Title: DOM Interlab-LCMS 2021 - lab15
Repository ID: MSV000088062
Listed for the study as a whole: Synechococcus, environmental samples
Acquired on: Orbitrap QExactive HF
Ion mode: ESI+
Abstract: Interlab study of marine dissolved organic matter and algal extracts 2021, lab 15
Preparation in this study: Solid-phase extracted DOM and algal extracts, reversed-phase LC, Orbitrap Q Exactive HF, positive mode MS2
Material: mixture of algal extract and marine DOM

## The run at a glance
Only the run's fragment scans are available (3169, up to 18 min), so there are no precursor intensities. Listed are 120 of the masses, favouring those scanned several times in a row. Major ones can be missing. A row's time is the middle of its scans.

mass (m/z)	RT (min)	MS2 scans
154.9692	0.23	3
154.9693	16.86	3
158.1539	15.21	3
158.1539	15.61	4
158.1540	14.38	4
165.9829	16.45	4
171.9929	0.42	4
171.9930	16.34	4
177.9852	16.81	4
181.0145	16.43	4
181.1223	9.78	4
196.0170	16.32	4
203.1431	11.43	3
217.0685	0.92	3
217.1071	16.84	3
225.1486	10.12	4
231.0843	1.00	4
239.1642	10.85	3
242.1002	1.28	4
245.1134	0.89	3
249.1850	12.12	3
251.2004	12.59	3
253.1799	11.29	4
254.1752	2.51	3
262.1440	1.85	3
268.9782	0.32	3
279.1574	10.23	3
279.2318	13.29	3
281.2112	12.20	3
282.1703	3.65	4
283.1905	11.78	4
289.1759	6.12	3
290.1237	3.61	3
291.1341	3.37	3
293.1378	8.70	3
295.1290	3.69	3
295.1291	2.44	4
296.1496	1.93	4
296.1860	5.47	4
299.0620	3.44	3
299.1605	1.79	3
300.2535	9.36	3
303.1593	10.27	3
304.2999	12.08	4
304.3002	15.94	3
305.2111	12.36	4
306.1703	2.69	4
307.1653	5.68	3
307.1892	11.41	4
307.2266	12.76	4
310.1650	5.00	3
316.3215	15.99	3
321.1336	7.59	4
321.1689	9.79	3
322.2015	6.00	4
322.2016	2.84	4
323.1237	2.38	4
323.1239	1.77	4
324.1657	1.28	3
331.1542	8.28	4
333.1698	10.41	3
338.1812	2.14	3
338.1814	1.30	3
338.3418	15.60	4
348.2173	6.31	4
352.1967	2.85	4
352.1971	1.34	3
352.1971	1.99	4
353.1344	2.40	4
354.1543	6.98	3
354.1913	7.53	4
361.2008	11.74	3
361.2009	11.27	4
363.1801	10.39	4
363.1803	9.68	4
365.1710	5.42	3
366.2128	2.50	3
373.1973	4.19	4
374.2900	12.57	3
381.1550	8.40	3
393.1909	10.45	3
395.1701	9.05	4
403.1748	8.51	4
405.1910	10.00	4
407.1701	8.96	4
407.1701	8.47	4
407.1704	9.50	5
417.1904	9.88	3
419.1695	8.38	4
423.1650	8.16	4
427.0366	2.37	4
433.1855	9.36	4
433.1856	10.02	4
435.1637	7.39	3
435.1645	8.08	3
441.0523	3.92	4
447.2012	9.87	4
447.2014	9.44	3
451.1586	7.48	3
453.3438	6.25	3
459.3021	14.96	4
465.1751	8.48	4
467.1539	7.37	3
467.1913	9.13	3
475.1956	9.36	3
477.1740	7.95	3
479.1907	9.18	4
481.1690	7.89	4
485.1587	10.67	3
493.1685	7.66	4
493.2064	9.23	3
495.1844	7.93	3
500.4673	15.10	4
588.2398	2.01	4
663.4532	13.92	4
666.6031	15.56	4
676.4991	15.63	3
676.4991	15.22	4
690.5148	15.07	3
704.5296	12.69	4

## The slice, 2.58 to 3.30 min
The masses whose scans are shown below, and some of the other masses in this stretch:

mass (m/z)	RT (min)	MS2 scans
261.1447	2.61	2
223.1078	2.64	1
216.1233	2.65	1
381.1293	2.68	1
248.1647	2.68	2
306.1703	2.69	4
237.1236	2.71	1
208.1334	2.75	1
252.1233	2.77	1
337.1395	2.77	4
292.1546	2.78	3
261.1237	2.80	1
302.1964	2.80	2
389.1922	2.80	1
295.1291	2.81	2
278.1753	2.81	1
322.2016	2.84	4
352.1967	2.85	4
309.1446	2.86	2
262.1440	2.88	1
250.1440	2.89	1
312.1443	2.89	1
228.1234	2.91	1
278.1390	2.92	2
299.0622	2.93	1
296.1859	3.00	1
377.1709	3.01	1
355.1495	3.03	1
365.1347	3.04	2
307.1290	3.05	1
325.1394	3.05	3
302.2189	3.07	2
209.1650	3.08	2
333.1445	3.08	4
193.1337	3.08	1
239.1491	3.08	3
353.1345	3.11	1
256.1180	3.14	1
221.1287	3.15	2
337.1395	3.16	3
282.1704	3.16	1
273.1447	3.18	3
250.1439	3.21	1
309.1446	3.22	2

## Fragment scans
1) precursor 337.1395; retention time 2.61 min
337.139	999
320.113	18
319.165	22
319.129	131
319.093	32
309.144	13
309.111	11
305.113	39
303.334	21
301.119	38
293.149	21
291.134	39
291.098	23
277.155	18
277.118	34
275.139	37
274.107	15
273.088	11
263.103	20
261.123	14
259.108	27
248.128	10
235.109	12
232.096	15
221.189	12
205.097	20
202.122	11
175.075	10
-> Ion formula probably C16H21N2O6+.
Annotated peaks: m/z 337.139 precursor; m/z 320.113 C16H18NO6+ (loss of NH3); m/z 319.129 C16H19N2O5+ (loss of H2O); m/z 309.144 C15H21N2O5+ (loss of CO); m/z 305.113 C15H17N2O5+ (loss of CH4O); m/z 301.119 C16H17N2O4+ (loss of 2 H2O); m/z 293.149 C15H21N2O4+ (loss of CO2); m/z 291.134 C15H19N2O4+ (loss of CH2O2); m/z 291.098 C14H15N2O5+ (loss of C2H6O); m/z 277.118 C14H17N2O4+ (loss of C2H4O2); m/z 275.139 C15H19N2O3+ (loss of CH2O3); m/z 274.107 C15H16NO4+ (loss of CH5NO2); m/z 273.088 C14H13N2O4+; m/z 263.103 C13H15N2O4+ (loss of C3H6O2); m/z 261.123 C14H17N2O3+ (loss of C2H4O3); m/z 259.108 C14H15N2O3+ (loss of C2H6O3); m/z 248.128 C14H18NO3+ (loss of C2H3NO3); m/z 235.109 C12H15N2O3+; m/z 205.097 C11H13N2O2+; m/z 202.122 C13H16NO+; m/z 175.075 C11H11O2+

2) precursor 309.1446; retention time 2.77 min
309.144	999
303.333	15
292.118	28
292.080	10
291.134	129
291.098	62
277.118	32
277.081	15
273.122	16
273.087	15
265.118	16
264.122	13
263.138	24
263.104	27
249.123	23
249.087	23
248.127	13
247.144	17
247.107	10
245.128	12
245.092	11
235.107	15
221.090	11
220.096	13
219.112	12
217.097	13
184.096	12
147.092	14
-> Composition C15H21N2O5+; not identified further.
Annotated peaks: m/z 309.144 precursor; m/z 292.118 C15H18NO5+ (loss of NH3); m/z 291.134 C15H19N2O4+ (loss of H2O); m/z 265.118 C13H17N2O4+ (loss of C2H4O); m/z 263.104 C13H15N2O4+ (loss of C2H6O); m/z 249.123 C13H17N2O3+ (loss of C2H4O2); m/z 249.087 C12H13N2O4+ (loss of C3H8O); m/z 247.107 C13H15N2O3+ (loss of C2H6O2); m/z 245.128 C14H17N2O2+ (loss of CH2O2 + H2O); m/z 245.092 C13H13N2O3+; m/z 219.112 C12H15N2O2+ (loss of C3H6O3); m/z 217.097 C12H13N2O2+ (loss of C3H8O3); m/z 184.096 C9H14NO3+; m/z 147.092 C9H11N2+

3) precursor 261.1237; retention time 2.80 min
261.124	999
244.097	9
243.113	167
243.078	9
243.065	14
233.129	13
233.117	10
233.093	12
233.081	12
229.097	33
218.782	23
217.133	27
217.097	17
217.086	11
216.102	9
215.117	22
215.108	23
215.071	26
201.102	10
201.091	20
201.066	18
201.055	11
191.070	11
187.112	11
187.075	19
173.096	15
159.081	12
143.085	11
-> Composition C14H17N2O3+; not identified further.
Annotated peaks: m/z 261.124 precursor; m/z 244.097 C14H14NO3+ (loss of NH3); m/z 243.113 C14H15N2O2+ (loss of H2O); m/z 233.129 C13H17N2O2+ (loss of CO); m/z 233.093 C12H13N2O3+ (loss of C2H4); m/z 229.097 C13H13N2O2+ (loss of CH4O); m/z 217.133 C13H17N2O+ (loss of CO2); m/z 217.097 C12H13N2O2+ (loss of C2H4O); m/z 217.086 C13H13O3+ (loss of CH4N2); m/z 216.102 C13H14NO2+ (loss of CH3NO); m/z 215.071 C13H11O3+ (loss of CH6N2); m/z 201.091 C13H13O2+ (loss of CH4N2O); m/z 201.066 C11H9N2O2+ (loss of C3H8O); m/z 201.055 C12H9O3+ (loss of C2H8N2); m/z 191.070 C11H11O3+ (loss of C3H6N2); m/z 187.112 C13H15O+ (loss of CH2N2O2); m/z 187.075 C12H11O2+ (loss of C2H6N2O); m/z 173.096 C12H13O+ (loss of C2H4N2O2); m/z 159.081 C11H11O+; m/z 143.085 C11H11+

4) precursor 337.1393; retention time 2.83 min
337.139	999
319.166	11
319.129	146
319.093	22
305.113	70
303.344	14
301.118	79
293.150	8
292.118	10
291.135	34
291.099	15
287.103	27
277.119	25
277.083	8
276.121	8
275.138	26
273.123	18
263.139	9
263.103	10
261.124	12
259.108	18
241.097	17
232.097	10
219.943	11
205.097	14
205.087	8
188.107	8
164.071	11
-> Ion formula probably C16H21N2O6+.
Annotated peaks: m/z 337.139 precursor; m/z 319.129 C16H19N2O5+ (loss of H2O); m/z 305.113 C15H17N2O5+ (loss of CH4O); m/z 301.118 C16H17N2O4+ (loss of 2 H2O); m/z 293.150 C15H21N2O4+ (loss of CO2); m/z 292.118 C15H18NO5+ (loss of CH3NO); m/z 291.135 C15H19N2O4+ (loss of CH2O2); m/z 291.099 C14H15N2O5+ (loss of C2H6O); m/z 287.103 C15H15N2O4+; m/z 277.119 C14H17N2O4+ (loss of C2H4O2); m/z 277.083 C13H13N2O5+ (loss of C3H8O); m/z 273.123 C15H17N2O3+ (loss of CH2O2 + H2O); m/z 263.103 C13H15N2O4+ (loss of C3H6O2); m/z 261.124 C14H17N2O3+ (loss of C2H4O3); m/z 259.108 C14H15N2O3+ (loss of C2H6O3); m/z 241.097 C14H13N2O2+; m/z 232.097 C13H14NO3+; m/z 205.097 C11H13N2O2+; m/z 205.087 C12H13O3+; m/z 188.107 C12H14NO+; m/z 164.071 C9H10NO2+

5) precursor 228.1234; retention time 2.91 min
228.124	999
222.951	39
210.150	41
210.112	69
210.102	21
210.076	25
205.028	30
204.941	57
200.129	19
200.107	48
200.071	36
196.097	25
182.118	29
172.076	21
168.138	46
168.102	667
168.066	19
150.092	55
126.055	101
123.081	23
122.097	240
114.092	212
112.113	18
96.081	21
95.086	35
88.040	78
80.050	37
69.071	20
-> Composition C11H18NO4+; not identified further.
Annotated peaks: m/z 228.124 precursor; m/z 210.112 C11H16NO3+ (loss of H2O); m/z 182.118 C10H16NO2+ (loss of CH2O2); m/z 168.102 C9H14NO2+ (loss of C2H4O2); m/z 150.092 C9H12NO+ (loss of C2H6O3); m/z 126.055 C6H8NO2+; m/z 122.097 C8H12N+; m/z 114.092 C6H12NO+; m/z 95.086 C7H11+; m/z 88.040 C3H6NO2+; m/z 80.050 C5H6N+

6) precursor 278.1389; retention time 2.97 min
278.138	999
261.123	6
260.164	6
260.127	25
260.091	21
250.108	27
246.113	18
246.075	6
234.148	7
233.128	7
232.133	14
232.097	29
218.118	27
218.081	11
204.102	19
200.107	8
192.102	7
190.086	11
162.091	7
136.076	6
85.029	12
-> Composition C15H20NO4+; not identified further.
Annotated peaks: m/z 278.138 precursor; m/z 250.108 C13H16NO4+ (loss of C2H4); m/z 246.113 C14H16NO3+ (loss of CH4O); m/z 232.133 C14H18NO2+ (loss of CH2O2); m/z 232.097 C13H14NO3+ (loss of C2H6O); m/z 218.118 C13H16NO2+ (loss of C2H4O2); m/z 218.081 C12H12NO3+ (loss of C3H8O); m/z 204.102 C12H14NO2+ (loss of C3H6O2); m/z 200.107 C13H14NO+ (loss of C2H6O3); m/z 192.102 C11H14NO2+ (loss of C4H6O2); m/z 190.086 C11H12NO2+ (loss of C4H8O2); m/z 162.091 C10H12NO+; m/z 136.076 C8H10NO+; m/z 85.029 C4H5O2+

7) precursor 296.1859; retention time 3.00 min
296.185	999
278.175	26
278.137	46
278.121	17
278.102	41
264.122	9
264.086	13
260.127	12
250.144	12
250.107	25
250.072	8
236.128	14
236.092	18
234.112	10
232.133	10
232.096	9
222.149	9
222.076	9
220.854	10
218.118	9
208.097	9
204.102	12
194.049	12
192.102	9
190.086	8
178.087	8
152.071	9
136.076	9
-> Ion formula probably C16H26NO4+. A better scan would help confirm this.

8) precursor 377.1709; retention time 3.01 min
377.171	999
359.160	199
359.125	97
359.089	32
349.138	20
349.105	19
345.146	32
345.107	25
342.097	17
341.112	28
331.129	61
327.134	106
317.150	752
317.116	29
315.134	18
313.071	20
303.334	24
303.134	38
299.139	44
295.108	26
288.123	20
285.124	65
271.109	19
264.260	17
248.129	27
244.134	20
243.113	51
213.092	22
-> C19H25N2O6+ fits the precursor's mass; [M+H]+ of C19H24N2O6. Structure not assigned.
Annotated peaks: m/z 377.171 precursor; m/z 359.160 C19H23N2O5+ (loss of H2O); m/z 345.146 C18H21N2O5+ (loss of CH4O); m/z 331.129 C17H19N2O5+ (loss of C2H6O); m/z 327.134 C18H19N2O4+; m/z 317.150 C17H21N2O4+ (loss of C2H4O2); m/z 303.134 C16H19N2O4+ (loss of C3H6O2); m/z 299.139 C17H19N2O3+ (loss of C2H6O3); m/z 285.124 C16H17N2O3+ (loss of C3H8O3); m/z 243.113 C14H15N2O2+

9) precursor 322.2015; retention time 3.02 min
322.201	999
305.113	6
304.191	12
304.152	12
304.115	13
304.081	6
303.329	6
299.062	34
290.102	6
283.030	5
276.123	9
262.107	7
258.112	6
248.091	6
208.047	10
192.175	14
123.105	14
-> Ion formula probably C18H28NO4+. The call may need more than this one scan.

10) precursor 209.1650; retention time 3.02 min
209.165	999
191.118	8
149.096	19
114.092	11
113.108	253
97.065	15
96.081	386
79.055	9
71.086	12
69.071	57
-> Composition C12H21N2O+; not identified further.
Annotated peaks: m/z 209.165 precursor; m/z 149.096 C10H13O+ (loss of C2H8N2); m/z 113.108 C6H13N2+ (loss of C6H8O); m/z 96.081 C6H10N+; m/z 69.071 C5H9+
Chance of each structure for C12H20N2O [M+H]+: 1-(3,4,5,6-tetrahydro-2H-azepin-7-yl)azepan-2-one, O=C1CCCCCN1C1=NCCCCC1: 0.12; other: 0.88

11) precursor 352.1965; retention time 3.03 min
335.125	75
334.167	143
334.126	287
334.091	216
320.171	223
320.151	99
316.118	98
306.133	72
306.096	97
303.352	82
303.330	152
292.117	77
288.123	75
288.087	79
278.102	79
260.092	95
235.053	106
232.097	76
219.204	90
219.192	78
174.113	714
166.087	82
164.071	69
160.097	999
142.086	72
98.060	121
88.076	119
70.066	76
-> Ion C15H30NO8+, likely [M+H]+ of C15H29NO8; structure open. A better scan would help confirm this.
Annotated peaks: m/z 320.171 C14H26NO7+ (loss of CH4O); m/z 174.113 C8H16NO3+; m/z 166.087 C9H12NO2+; m/z 164.071 C9H10NO2+; m/z 160.097 C7H14NO3+; m/z 142.086 C7H12NO2+; m/z 98.060 C5H8NO+; m/z 88.076 C4H10NO+; m/z 70.066 C4H8N+

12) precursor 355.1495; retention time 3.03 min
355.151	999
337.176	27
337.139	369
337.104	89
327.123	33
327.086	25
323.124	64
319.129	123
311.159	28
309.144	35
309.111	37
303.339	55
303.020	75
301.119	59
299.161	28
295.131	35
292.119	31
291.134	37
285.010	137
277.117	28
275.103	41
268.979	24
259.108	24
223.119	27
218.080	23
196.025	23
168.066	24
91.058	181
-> Ion C16H23N2O7+, likely [M+H]+ of C16H22N2O7; structure open.
Annotated peaks: m/z 355.151 precursor; m/z 337.139 C16H21N2O6+ (loss of H2O); m/z 323.124 C15H19N2O6+ (loss of CH4O); m/z 319.129 C16H19N2O5+ (loss of 2 H2O); m/z 301.119 C16H17N2O4+ (loss of 3 H2O); m/z 299.161 C14H23N2O5+ (loss of C2O2); m/z 292.119 C15H18NO5+ (loss of CH5NO2); m/z 275.103 C14H15N2O4+; m/z 259.108 C14H15N2O3+; m/z 223.119 C9H19O6+; m/z 196.025 C8H6NO5+; m/z 168.066 C8H10NO3+

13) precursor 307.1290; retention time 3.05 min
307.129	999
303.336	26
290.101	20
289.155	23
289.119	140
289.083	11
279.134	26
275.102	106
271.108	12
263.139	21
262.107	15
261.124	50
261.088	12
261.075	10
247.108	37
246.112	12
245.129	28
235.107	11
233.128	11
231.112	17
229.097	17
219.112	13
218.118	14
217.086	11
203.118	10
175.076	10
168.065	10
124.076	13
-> Composition C15H19N2O5+; not identified further.
Annotated peaks: m/z 307.129 precursor; m/z 289.119 C15H17N2O4+ (loss of H2O); m/z 275.102 C14H15N2O4+ (loss of CH4O); m/z 271.108 C15H15N2O3+ (loss of 2 H2O); m/z 262.107 C14H16NO4+ (loss of CH3NO); m/z 261.124 C14H17N2O3+ (loss of CH2O2); m/z 261.088 C13H13N2O4+ (loss of C2H6O); m/z 247.108 C13H15N2O3+ (loss of C2H4O2); m/z 246.112 C14H16NO3+ (loss of CH3NO2); m/z 245.129 C14H17N2O2+ (loss of CH2O3); m/z 235.107 C12H15N2O3+ (loss of C3H4O2); m/z 231.112 C13H15N2O2+ (loss of C2H4O3); m/z 229.097 C13H13N2O2+ (loss of C2H6O3); m/z 218.118 C13H16NO2+ (loss of C2H3NO3); m/z 217.086 C13H13O3+ (loss of C2H6N2O2); m/z 203.118 C12H15N2O+; m/z 175.076 C11H11O2+; m/z 168.065 C8H10NO3+; m/z 124.076 C7H10NO+

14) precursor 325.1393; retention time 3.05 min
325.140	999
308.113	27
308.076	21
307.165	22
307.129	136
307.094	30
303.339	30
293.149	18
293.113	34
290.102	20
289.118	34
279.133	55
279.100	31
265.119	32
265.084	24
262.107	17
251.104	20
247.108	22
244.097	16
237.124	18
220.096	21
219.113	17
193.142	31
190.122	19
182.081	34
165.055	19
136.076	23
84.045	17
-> Composition C15H21N2O6+; not identified further.
Annotated peaks: m/z 325.140 precursor; m/z 308.113 C15H18NO6+ (loss of NH3); m/z 307.129 C15H19N2O5+ (loss of H2O); m/z 293.113 C14H17N2O5+ (loss of CH4O); m/z 265.119 C13H17N2O4+ (loss of C2H4O2); m/z 247.108 C13H15N2O3+ (loss of C2H6O3); m/z 244.097 C14H14NO3+; m/z 237.124 C12H17N2O3+ (loss of C3H4O3); m/z 220.096 C12H14NO3+; m/z 219.113 C12H15N2O2+; m/z 190.122 C12H16NO+; m/z 182.081 C9H12NO3+; m/z 165.055 C9H9O3+; m/z 136.076 C8H10NO+; m/z 84.045 C4H6NO+

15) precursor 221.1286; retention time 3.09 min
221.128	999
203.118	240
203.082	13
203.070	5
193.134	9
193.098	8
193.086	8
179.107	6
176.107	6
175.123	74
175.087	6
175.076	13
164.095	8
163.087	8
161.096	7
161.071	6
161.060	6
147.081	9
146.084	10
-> Composition C12H17N2O2+; not identified further.
Annotated peaks: m/z 221.128 precursor; m/z 203.118 C12H15N2O+ (loss of H2O); m/z 175.123 C11H15N2+ (loss of CH2O2); m/z 175.076 C11H11O2+ (loss of CH6N2)

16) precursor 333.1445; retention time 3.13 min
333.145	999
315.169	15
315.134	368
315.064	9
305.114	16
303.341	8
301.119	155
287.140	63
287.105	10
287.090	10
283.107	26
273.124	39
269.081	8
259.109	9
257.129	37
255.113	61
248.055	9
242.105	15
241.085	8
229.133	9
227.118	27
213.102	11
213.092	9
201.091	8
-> Ion C17H21N2O5+, likely [M+H]+ of C17H20N2O5; structure open.
Annotated peaks: m/z 333.145 precursor; m/z 315.134 C17H19N2O4+ (loss of H2O); m/z 305.114 C15H17N2O5+ (loss of C2H4); m/z 301.119 C16H17N2O4+ (loss of CH4O); m/z 287.140 C16H19N2O3+ (loss of CH2O2); m/z 273.124 C15H17N2O3+ (loss of C2H4O2); m/z 257.129 C15H17N2O2+ (loss of C2H4O3); m/z 255.113 C15H15N2O2+ (loss of C2H6O3); m/z 227.118 C14H15N2O+

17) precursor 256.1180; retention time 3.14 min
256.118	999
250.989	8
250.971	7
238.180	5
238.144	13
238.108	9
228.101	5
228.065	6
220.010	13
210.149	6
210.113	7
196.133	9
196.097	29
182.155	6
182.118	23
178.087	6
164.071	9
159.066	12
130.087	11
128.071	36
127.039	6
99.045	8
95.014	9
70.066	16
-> Ion C12H18NO5+, likely [M+H]+ of C12H17NO5; structure open. Class: Carboxylic acids and derivatives.
Annotated peaks: m/z 256.118 precursor; m/z 238.108 C12H16NO4+ (loss of H2O); m/z 210.113 C11H16NO3+ (loss of CH2O2); m/z 196.097 C10H14NO3+ (loss of C2H4O2); m/z 182.118 C10H16NO2+ (loss of C2H2O3); m/z 178.087 C10H12NO2+ (loss of C2H6O3); m/z 164.071 C9H10NO2+ (loss of C3H8O3); m/z 159.066 C7H11O4+ (loss of C5H7NO); m/z 130.087 C6H12NO2+; m/z 128.071 C6H10NO2+; m/z 127.039 C6H7O3+; m/z 99.045 C5H7O2+; m/z 95.014 C5H3O2+; m/z 70.066 C4H8N+
Chance of each structure for C12H17NO5 [M+H]+: O=C(O)CC=CCC(=O)N1CCCCC1C(=O)O (in silico): 0.10; COC(=O)CC=CCC(=O)N1CCCC1C(=O)O (in silico): 0.06; other: 0.84

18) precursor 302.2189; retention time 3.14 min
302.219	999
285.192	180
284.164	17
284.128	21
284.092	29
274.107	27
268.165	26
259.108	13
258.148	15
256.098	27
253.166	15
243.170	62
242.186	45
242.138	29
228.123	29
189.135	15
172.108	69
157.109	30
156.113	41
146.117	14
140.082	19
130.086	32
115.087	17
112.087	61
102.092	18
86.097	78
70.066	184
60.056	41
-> Ion C13H28N5O3+, likely [M+H]+ of C13H27N5O3; structure open. Class: Carboxylic acids and derivatives.
Annotated peaks: m/z 302.219 precursor; m/z 285.192 C13H25N4O3+ (loss of NH3); m/z 253.166 C12H21N4O2+; m/z 243.170 C12H23N2O3+ (loss of CH5N3); m/z 242.138 C10H18N4O3+•; m/z 228.123 C9H16N4O3+•; m/z 189.135 C7H17N4O2+; m/z 172.108 C7H14N3O2+; m/z 157.109 C6H13N4O+; m/z 156.113 C7H14N3O+; m/z 146.117 C7H16NO2+; m/z 140.082 C6H10N3O+; m/z 130.086 C6H12NO2+; m/z 115.087 C5H11N2O+; m/z 112.087 C5H10N3+; m/z 102.092 C5H12NO+; m/z 86.097 C5H12N+; m/z 70.066 C4H8N+

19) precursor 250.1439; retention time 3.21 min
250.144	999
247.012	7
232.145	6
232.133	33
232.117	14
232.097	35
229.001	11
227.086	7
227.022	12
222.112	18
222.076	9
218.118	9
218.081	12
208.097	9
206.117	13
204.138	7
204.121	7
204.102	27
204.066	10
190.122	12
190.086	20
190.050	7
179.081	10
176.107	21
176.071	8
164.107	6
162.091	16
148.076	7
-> Composition C14H20NO3+; not identified further.
Annotated peaks: m/z 250.144 precursor; m/z 232.133 C14H18NO2+ (loss of H2O); m/z 222.112 C12H16NO3+ (loss of C2H4); m/z 218.118 C13H16NO2+ (loss of CH4O); m/z 208.097 C11H14NO3+ (loss of C3H6); m/z 206.117 C12H16NO2+ (loss of C2H4O); m/z 204.138 C13H18NO+ (loss of CH2O2); m/z 204.102 C12H14NO2+ (loss of C2H6O); m/z 190.122 C12H16NO+ (loss of C2H4O2); m/z 190.086 C11H12NO2+ (loss of C3H8O); m/z 176.107 C11H14NO+ (loss of C3H6O2); m/z 176.071 C10H10NO2+ (loss of C4H10O); m/z 164.107 C10H14NO+ (loss of C4H6O2); m/z 162.091 C10H12NO+ (loss of C4H8O2); m/z 148.076 C9H10NO+

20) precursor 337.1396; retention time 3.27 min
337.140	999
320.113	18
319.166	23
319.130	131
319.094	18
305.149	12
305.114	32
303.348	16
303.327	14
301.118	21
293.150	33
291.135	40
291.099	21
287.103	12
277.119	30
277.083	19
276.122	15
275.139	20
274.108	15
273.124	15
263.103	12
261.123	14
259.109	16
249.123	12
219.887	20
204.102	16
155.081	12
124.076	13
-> Ion formula probably C16H21N2O6+.
Annotated peaks: m/z 337.140 precursor; m/z 320.113 C16H18NO6+ (loss of NH3); m/z 319.130 C16H19N2O5+ (loss of H2O); m/z 305.114 C15H17N2O5+ (loss of CH4O); m/z 301.118 C16H17N2O4+ (loss of 2 H2O); m/z 293.150 C15H21N2O4+ (loss of CO2); m/z 291.135 C15H19N2O4+ (loss of CH2O2); m/z 291.099 C14H15N2O5+ (loss of C2H6O); m/z 287.103 C15H15N2O4+; m/z 277.119 C14H17N2O4+ (loss of C2H4O2); m/z 277.083 C13H13N2O5+ (loss of C3H8O); m/z 275.139 C15H19N2O3+ (loss of CH2O3); m/z 274.108 C15H16NO4+ (loss of CH5NO2); m/z 273.124 C15H17N2O3+ (loss of CH2O2 + H2O); m/z 263.103 C13H15N2O4+ (loss of C3H6O2); m/z 261.123 C14H17N2O3+ (loss of C2H4O3); m/z 259.109 C14H15N2O3+ (loss of C2H6O3); m/z 249.123 C13H17N2O3+ (loss of C3H4O3); m/z 204.102 C12H14NO2+; m/z 155.081 C7H11N2O2+; m/z 124.076 C7H10NO+

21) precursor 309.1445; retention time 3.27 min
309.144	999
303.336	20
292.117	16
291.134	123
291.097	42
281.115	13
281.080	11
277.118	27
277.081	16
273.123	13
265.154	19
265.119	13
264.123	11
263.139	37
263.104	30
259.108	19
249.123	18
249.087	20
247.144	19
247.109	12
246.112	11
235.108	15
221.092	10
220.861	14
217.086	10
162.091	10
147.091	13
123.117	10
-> Composition C15H21N2O5+; not identified further.
Annotated peaks: m/z 309.144 precursor; m/z 291.134 C15H19N2O4+ (loss of H2O); m/z 281.115 C13H17N2O5+ (loss of C2H4); m/z 273.123 C15H17N2O3+ (loss of 2 H2O); m/z 265.119 C13H17N2O4+ (loss of C2H4O); m/z 264.123 C14H18NO4+ (loss of CH3NO); m/z 263.139 C14H19N2O3+ (loss of CH2O2); m/z 263.104 C13H15N2O4+ (loss of C2H6O); m/z 259.108 C14H15N2O3+; m/z 249.123 C13H17N2O3+ (loss of C2H4O2); m/z 249.087 C12H13N2O4+ (loss of C3H8O); m/z 247.109 C13H15N2O3+ (loss of C2H6O2); m/z 246.112 C14H16NO3+ (loss of CH5NO2); m/z 235.108 C12H15N2O3+ (loss of C3H6O2); m/z 221.092 C11H13N2O3+ (loss of C4H8O2); m/z 217.086 C13H13O3+ (loss of C2H8N2O2); m/z 162.091 C10H12NO+; m/z 147.091 C9H11N2+; m/z 123.117 C9H15+

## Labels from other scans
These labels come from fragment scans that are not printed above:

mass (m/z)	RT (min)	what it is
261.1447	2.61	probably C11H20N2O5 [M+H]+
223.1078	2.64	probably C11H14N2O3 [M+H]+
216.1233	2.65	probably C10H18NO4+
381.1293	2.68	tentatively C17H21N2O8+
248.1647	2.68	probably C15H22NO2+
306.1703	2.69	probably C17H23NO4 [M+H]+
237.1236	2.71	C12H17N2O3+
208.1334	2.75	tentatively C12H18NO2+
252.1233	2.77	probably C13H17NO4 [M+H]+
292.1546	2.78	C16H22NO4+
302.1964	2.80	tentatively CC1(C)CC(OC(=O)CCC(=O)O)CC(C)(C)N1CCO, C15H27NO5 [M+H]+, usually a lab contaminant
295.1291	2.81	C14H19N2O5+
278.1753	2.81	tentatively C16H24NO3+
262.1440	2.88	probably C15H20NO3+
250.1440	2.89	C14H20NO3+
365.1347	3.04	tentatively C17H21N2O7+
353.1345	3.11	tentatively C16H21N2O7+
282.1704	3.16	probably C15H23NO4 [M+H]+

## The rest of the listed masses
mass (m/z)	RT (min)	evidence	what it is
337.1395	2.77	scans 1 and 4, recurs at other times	tentatively C16H21N2O6+ (perhaps background, or a peak's tail)
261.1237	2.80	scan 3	C14H17N2O3+
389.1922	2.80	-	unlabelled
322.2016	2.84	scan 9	tentatively C18H28NO4+
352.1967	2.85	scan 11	probably C15H29NO8 [M+H]+
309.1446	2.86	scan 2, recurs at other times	C15H21N2O5+ (perhaps background, or a peak's tail)
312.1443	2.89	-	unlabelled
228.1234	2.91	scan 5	C11H18NO4+
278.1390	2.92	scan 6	C15H20NO4+
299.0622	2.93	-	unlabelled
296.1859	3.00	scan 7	tentatively C16H26NO4+
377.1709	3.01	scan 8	probably C19H24N2O6 [M+H]+
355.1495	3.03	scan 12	probably C16H22N2O7 [M+H]+
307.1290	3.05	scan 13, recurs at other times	C15H19N2O5+ (perhaps background, or a peak's tail)
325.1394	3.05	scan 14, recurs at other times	C15H21N2O6+ (perhaps background, or a peak's tail)
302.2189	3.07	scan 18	probably C13H27N5O3 [M+H]+
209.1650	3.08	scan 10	C12H21N2O+
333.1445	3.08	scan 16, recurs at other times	probably C17H20N2O5 [M+H]+ (perhaps background, or a peak's tail)
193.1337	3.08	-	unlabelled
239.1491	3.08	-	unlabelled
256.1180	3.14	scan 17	probably C12H17NO5 [M+H]+
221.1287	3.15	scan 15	C12H17N2O2+
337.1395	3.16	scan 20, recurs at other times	tentatively C16H21N2O6+ (perhaps background, or a peak's tail)
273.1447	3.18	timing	probably [M+NH4]+ of the molecule that gives 256.1180 (C12H17NO5)
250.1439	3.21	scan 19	C14H20NO3+
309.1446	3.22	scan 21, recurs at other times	C15H21N2O5+ (perhaps background, or a peak's tail)

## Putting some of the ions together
- At 3.14 min, 2 masses probably come from one molecule, C12H17NO5: 256.1180 [M+H]+ and 273.1447 [M+NH4]+.